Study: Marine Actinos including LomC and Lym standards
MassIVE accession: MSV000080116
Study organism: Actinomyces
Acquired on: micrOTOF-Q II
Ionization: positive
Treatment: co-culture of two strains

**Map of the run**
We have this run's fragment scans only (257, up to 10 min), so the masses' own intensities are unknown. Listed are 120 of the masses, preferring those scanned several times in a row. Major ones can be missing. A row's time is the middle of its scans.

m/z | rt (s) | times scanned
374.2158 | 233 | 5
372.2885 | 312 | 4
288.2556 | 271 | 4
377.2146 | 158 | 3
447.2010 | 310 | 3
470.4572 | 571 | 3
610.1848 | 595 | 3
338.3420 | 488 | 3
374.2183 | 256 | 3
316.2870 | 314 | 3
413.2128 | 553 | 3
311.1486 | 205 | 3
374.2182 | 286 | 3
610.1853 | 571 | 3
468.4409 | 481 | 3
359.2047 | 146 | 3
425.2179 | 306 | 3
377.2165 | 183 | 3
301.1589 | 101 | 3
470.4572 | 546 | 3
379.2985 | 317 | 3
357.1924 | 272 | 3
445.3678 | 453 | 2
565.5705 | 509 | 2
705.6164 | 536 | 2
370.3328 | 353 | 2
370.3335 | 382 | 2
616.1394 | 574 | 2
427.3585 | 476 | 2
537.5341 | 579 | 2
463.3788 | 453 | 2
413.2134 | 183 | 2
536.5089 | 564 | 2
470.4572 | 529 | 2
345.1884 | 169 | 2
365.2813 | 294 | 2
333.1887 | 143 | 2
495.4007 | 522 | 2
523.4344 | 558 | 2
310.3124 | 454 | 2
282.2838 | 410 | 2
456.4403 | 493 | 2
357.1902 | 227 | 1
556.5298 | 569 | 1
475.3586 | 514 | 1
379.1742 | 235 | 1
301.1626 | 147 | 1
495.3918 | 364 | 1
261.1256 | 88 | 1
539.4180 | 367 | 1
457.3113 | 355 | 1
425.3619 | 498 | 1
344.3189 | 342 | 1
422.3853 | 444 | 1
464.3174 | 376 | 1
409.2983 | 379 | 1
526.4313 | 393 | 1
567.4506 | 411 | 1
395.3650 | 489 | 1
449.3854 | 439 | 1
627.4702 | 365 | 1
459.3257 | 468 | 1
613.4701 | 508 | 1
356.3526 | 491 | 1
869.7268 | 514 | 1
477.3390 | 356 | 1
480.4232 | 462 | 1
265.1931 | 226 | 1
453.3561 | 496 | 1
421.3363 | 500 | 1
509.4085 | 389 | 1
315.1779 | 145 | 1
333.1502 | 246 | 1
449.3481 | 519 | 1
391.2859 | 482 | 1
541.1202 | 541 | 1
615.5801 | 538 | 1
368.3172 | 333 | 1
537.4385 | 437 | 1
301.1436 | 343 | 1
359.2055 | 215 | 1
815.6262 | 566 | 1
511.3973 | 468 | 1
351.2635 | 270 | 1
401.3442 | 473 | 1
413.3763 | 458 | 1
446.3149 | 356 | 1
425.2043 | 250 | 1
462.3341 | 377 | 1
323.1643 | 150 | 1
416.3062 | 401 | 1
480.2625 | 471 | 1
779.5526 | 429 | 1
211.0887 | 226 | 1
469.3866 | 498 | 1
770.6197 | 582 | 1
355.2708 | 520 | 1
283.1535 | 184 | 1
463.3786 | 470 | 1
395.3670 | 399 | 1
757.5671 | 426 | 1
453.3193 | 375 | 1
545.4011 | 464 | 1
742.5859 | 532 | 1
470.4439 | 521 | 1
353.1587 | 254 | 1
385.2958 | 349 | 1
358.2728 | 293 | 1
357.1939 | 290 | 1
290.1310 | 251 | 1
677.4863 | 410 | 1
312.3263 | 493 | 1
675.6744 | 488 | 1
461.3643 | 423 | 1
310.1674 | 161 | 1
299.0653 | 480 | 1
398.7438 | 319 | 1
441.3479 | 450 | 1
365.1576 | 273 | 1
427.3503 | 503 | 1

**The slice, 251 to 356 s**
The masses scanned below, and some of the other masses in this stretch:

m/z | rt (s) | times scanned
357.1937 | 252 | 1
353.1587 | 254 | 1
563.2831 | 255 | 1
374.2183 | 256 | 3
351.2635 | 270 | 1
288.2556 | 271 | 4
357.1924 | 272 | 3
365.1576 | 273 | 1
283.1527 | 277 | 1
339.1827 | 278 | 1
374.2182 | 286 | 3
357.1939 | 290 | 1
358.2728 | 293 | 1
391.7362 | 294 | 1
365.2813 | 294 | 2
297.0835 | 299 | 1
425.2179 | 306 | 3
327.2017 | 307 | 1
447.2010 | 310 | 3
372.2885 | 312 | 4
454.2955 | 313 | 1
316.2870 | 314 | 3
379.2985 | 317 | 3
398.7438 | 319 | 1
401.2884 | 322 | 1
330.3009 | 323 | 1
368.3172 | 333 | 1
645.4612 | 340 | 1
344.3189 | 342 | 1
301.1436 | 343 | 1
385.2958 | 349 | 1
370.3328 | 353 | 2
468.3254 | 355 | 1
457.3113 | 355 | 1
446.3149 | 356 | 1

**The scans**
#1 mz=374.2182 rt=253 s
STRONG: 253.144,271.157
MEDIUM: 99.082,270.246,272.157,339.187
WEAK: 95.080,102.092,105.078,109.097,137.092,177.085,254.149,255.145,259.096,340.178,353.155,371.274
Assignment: Assigned ions: 340.178 C17H26NO6+, 255.145 C10H23O7+, 253.144 C14H21O4+, 99.082 C6H11O+. Tentative composition C18H32NO7+.

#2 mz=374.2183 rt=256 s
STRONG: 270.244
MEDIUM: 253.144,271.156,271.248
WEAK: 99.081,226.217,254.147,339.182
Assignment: Fragment formulas: 339.182 C18H27O6+, 271.156 C14H23O5+, 253.144 C14H21O4+, 226.217 C14H28NO+, 99.081 C6H11O+. Tentative composition C18H32NO7+.

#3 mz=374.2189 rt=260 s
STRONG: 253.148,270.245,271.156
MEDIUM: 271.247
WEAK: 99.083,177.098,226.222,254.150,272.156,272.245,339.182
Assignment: Tentative composition C18H32NO7+.

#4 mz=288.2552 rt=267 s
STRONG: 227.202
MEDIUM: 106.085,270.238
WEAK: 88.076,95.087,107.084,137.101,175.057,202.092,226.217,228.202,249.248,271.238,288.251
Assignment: Fragment formulas: 227.202 C14H27O2+, 106.085 C4H12NO2+. [M+H]+ of C16H33NO3; a weak lead is Lauryl diethanolamide, CCCCCCCCCCCC(=O)N(CCO)CCO or something close to it. Likely class: Fatty Acyls.

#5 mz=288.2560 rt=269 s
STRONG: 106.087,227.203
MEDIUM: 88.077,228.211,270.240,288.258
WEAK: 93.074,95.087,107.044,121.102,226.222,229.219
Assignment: Fragments: 227.203 C14H27O2+, 106.087 C4H12NO2+, 88.077 C4H10NO+. C16H33NO3, [M+H]+: Lauryl diethanolamide or an isomer (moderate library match). CCCCCCCCCCCC(=O)N(CCO)CCO The spectrum does not place double bonds or branches. Compound class: Fatty Acyls.

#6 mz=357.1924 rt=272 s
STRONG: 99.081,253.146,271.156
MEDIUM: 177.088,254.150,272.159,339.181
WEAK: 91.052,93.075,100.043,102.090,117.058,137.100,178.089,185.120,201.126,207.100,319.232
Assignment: Precursor loses H2O to 339.181. Ranked ion formulas (unconfirmed): C17H30N2O4P+ 0.13.

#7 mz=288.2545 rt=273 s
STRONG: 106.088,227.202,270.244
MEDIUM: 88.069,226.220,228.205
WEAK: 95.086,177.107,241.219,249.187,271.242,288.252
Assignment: Precursor loses H2O to 270.244. Peaks explained: 270.244 C16H32NO2+, 227.202 C14H27O2+, 106.088 C4H12NO2+. [M+H]+ of C16H33NO3; a weak lead is Lauryl diethanolamide, CCCCCCCCCCCC(=O)N(CCO)CCO or something close to it.

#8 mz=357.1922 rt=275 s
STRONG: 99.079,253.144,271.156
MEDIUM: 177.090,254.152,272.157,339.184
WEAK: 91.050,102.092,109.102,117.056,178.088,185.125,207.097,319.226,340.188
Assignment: Ranked ion formulas (unconfirmed): C17H30N2O4P+ 0.16.

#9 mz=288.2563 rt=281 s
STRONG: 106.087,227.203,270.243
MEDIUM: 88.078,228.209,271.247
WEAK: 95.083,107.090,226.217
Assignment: Precursor loses H2O to 270.243. [M+H]+ of C16H33NO3; a weak lead is Lauryl diethanolamide, CCCCCCCCCCCC(=O)N(CCO)CCO or something close to it. Likely class: Fatty Acyls.

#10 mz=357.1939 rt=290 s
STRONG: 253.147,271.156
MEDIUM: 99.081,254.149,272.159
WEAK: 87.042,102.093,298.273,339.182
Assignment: Ranked ion formulas (unconfirmed): C19H25N4O3+ 0.43.

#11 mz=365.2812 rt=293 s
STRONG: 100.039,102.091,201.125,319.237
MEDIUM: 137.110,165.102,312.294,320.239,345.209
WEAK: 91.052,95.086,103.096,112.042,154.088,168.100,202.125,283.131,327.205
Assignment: Precursor loses C2H6O to 319.237. Ranked ion formulas (unconfirmed): C21H37N2O3+ 0.43.

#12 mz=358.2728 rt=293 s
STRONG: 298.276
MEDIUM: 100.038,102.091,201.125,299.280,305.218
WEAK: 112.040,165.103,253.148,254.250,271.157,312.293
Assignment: Ranked ion formulas (unconfirmed): C18H36N3O4+ 0.21; C23H36NO2+ 0.13.

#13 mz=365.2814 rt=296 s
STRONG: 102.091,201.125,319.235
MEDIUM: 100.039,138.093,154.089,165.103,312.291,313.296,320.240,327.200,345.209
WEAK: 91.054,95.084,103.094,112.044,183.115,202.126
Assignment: Precursor loses C2H6O to 319.235. Ranked ion formulas (unconfirmed): C21H37N2O3+ 0.42.

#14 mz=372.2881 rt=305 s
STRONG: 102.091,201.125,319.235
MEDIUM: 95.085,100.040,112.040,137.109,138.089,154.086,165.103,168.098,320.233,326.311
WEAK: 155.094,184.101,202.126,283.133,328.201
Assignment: Small ions: 137.109 C8H13N2+, 112.040 C5H6NO2+, 100.040 C4H6NO2+. Ranked ion formulas (unconfirmed): C19H38N3O4+ 0.26.

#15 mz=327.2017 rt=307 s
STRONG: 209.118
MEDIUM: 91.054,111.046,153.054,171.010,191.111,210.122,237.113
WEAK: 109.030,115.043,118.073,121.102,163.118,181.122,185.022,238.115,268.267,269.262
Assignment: Small ions: 121.102 C9H13+, 111.046 C6H7O2+.

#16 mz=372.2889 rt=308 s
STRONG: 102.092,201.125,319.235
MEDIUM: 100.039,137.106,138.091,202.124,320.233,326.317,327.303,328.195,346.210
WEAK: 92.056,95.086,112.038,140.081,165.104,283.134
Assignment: Ranked ion formulas (unconfirmed): C19H38N3O4+ 0.29.

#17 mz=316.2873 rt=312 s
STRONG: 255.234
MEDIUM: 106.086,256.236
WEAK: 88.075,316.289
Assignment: [M+H]+ of C18H37NO3; probably N,N-bis(2-hydroxyethyl)tetradecanamide, CCCCCCCCCCCCCC(=O)N(CCO)CCO or a near isomer. Likely class: Fatty Acyls.

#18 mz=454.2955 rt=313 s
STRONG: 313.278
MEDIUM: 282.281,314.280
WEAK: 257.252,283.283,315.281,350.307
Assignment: [M+H]+ of LPE 16:0, C21H44NO7P (rule-based lipid annotation).

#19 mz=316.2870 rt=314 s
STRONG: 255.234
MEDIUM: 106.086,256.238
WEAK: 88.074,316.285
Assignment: Assigned product ions: 255.234 C16H31O2+, 106.086 C4H12NO2+. Tentative composition C18H38NO3+.

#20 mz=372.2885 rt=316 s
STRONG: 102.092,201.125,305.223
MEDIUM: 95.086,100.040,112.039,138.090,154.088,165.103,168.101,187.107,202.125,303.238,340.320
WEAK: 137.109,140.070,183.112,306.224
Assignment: Small ions: 137.109 C8H13N2+, 100.040 C4H6NO2+, 95.086 C7H11+. Ranked ion formulas (unconfirmed): C19H38N3O4+ 0.31.

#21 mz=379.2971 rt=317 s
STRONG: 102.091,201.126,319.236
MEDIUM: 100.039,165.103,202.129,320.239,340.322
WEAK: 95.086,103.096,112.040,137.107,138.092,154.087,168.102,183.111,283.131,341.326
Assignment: Ranked ion formulas (unconfirmed): C22H39N2O3+ 0.54. The first would be C22H38N2O3 as [M+H]+. Under C22H39N2O3+: peaks explained: 319.236 C19H31N2O2+, 102.091 C5H12NO+, 100.039 C4H6NO2+.

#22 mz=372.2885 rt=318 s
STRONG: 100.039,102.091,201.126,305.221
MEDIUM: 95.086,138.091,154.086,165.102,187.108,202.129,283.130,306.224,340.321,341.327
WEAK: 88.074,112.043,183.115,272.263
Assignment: Small ions: 95.086 C7H11+, 88.074 C4H10NO+. Ranked ion formulas (unconfirmed): C19H38N3O4+ 0.26.

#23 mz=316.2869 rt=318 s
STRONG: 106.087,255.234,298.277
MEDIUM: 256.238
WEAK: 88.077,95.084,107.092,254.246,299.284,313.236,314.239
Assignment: Peaks explained: 298.277 C18H36NO2+, 255.234 C16H31O2+, 106.087 C4H12NO2+, 88.077 C4H10NO+. [M+H]+ of C18H37NO3; probably N,N-bis(2-hydroxyethyl)tetradecanamide, CCCCCCCCCCCCCC(=O)N(CCO)CCO or a near isomer. Likely class: Fatty Acyls.

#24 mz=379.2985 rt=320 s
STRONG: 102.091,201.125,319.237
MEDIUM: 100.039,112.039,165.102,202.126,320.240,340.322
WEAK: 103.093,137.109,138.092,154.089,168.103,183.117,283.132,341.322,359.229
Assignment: Ranked ion formulas (unconfirmed): C22H39N2O3+ 0.52. The first would be C22H38N2O3 as [M+H]+. Under C22H39N2O3+: peaks explained: 319.237 C19H31N2O2+, 201.125 C9H17N2O3+, 165.102 C9H13N2O+, 112.039 C5H6NO2+, 102.091 C5H12NO+, 100.039 C4H6NO2+.

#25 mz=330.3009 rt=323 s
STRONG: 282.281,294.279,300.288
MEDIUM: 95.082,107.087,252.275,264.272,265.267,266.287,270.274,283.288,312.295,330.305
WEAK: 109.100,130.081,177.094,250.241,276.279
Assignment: Fragment formulas: 300.288 C18H38NO2+, 294.279 C19H36NO+, 282.281 C18H36NO+. Composition C19H40NO3+; not identified further.

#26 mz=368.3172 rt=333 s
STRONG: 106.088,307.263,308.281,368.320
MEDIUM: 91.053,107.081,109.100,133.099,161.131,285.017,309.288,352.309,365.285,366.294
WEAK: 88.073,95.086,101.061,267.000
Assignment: Tentative composition C22H42NO3+. This spectrum alone may not be enough to confirm it.

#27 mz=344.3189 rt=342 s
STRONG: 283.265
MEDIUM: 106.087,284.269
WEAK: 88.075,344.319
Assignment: Assigned ions: 283.265 C18H35O2+, 106.087 C4H12NO2+. [M+H]+ of C20H41NO3; a weak lead is N,N-bis(2-hydroxyethyl)hexadecanamide, CCCCCCCCCCCCCCCC(=O)N(CCO)CCO or something close to it. Likely class: Fatty Acyls.
Structure candidates for C20H41NO3 [M+H]+, most likely first: N,N-bis(2-hydroxyethyl)hexadecanamide, CCCCCCCCCCCCCCCC(=O)N(CCO)CCO: 23%; 2-(2-hydroxyethylamino)ethyl hexadecanoate, CCCCCCCCCCCCCCCC(=O)OCCNCCO (in silico): 5%; other: 72%

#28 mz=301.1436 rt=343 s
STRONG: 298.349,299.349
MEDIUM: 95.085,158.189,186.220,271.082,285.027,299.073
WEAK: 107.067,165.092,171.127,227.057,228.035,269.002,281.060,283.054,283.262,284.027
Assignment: Tentative composition C16H22NaO4+. This ion alone may not settle the call. Some main peaks are unassigned, so the spectrum may be mixed.

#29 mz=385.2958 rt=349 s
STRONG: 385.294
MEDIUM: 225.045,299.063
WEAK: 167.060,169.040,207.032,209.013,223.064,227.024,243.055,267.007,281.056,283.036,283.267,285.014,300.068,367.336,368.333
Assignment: Reads as siloxane background ion.

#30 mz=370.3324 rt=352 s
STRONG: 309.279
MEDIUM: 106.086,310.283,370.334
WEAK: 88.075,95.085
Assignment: A weak lead: FA 18:1 amide of diethanolamine, C22H43NO3, [M+H]+.

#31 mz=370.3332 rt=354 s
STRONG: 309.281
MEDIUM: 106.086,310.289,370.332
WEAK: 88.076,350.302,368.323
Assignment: A weak lead: FA 18:1 amide of diethanolamine, C22H43NO3, [M+H]+.

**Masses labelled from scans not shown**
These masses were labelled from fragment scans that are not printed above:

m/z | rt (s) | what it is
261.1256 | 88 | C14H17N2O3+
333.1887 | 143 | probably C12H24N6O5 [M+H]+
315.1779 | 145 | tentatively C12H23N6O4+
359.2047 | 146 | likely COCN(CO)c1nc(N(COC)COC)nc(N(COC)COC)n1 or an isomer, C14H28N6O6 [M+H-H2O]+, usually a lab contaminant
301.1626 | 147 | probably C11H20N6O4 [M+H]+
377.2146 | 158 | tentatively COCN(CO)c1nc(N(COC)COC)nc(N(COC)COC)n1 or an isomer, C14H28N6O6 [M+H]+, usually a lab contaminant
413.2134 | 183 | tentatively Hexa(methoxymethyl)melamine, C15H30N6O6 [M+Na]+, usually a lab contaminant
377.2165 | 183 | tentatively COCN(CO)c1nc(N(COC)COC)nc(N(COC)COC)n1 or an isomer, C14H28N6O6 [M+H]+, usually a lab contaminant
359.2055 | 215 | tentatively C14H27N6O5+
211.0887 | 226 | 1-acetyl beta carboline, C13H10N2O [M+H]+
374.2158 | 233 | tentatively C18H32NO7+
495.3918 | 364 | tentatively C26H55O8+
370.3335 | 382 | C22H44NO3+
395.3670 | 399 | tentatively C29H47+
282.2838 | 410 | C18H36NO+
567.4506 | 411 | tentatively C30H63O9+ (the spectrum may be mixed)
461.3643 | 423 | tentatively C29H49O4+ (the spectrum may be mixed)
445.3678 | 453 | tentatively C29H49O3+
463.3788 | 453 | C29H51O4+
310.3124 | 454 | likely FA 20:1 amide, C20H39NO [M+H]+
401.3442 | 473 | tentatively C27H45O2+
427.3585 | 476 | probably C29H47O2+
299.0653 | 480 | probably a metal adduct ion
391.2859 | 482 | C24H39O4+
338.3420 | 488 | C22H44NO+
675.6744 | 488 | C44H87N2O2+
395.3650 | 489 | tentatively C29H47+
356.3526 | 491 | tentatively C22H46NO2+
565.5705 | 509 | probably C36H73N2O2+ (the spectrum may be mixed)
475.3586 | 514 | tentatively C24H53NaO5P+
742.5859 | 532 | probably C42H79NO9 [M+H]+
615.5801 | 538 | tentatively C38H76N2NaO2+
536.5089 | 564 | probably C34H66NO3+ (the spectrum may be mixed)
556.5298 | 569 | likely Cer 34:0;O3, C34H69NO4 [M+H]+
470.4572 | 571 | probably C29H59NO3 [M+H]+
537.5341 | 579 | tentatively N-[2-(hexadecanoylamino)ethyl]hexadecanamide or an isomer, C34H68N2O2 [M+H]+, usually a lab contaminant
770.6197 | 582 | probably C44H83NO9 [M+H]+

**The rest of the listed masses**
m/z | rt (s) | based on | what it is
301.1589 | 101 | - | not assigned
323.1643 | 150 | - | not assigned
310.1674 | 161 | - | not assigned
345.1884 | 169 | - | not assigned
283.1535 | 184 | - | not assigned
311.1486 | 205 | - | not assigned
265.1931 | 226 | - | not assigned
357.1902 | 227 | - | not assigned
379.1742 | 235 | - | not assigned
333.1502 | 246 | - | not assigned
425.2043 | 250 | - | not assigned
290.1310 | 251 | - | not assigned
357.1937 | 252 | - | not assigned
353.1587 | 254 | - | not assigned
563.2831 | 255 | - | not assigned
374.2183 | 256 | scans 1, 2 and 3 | tentatively C18H32NO7+
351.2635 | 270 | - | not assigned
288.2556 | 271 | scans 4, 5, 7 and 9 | tentatively Lauryl diethanolamide or an isomer, C16H33NO3 [M+H]+, usually a lab contaminant
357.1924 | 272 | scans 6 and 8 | not assigned
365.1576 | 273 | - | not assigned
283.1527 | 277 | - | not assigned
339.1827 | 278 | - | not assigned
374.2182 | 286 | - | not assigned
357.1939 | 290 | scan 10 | not assigned
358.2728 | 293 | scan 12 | not assigned
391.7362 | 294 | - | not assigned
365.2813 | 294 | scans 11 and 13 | not assigned
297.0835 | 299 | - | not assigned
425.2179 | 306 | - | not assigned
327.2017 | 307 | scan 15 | not assigned
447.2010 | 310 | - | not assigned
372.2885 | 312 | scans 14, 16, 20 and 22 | not assigned
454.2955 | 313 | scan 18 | LPE 16:0, C21H44NO7P [M+H]+
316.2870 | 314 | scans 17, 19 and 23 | likely N,N-bis(2-hydroxyethyl)tetradecanamide or an isomer, C18H37NO3 [M+H]+, usually a lab contaminant
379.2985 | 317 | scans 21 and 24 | not assigned
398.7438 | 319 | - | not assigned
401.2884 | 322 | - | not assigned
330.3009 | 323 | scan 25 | C19H40NO3+
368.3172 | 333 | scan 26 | tentatively C22H42NO3+
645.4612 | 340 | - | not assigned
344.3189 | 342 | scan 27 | tentatively N,N-bis(2-hydroxyethyl)hexadecanamide or an isomer, C20H41NO3 [M+H]+, usually a lab contaminant
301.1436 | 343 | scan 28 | tentatively C16H22NaO4+ (the spectrum may be mixed)
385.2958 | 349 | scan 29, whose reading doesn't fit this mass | not assigned
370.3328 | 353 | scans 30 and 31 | tentatively FA 18:1 amide of diethanolamine, C22H43NO3 [M+H]+, usually a lab contaminant
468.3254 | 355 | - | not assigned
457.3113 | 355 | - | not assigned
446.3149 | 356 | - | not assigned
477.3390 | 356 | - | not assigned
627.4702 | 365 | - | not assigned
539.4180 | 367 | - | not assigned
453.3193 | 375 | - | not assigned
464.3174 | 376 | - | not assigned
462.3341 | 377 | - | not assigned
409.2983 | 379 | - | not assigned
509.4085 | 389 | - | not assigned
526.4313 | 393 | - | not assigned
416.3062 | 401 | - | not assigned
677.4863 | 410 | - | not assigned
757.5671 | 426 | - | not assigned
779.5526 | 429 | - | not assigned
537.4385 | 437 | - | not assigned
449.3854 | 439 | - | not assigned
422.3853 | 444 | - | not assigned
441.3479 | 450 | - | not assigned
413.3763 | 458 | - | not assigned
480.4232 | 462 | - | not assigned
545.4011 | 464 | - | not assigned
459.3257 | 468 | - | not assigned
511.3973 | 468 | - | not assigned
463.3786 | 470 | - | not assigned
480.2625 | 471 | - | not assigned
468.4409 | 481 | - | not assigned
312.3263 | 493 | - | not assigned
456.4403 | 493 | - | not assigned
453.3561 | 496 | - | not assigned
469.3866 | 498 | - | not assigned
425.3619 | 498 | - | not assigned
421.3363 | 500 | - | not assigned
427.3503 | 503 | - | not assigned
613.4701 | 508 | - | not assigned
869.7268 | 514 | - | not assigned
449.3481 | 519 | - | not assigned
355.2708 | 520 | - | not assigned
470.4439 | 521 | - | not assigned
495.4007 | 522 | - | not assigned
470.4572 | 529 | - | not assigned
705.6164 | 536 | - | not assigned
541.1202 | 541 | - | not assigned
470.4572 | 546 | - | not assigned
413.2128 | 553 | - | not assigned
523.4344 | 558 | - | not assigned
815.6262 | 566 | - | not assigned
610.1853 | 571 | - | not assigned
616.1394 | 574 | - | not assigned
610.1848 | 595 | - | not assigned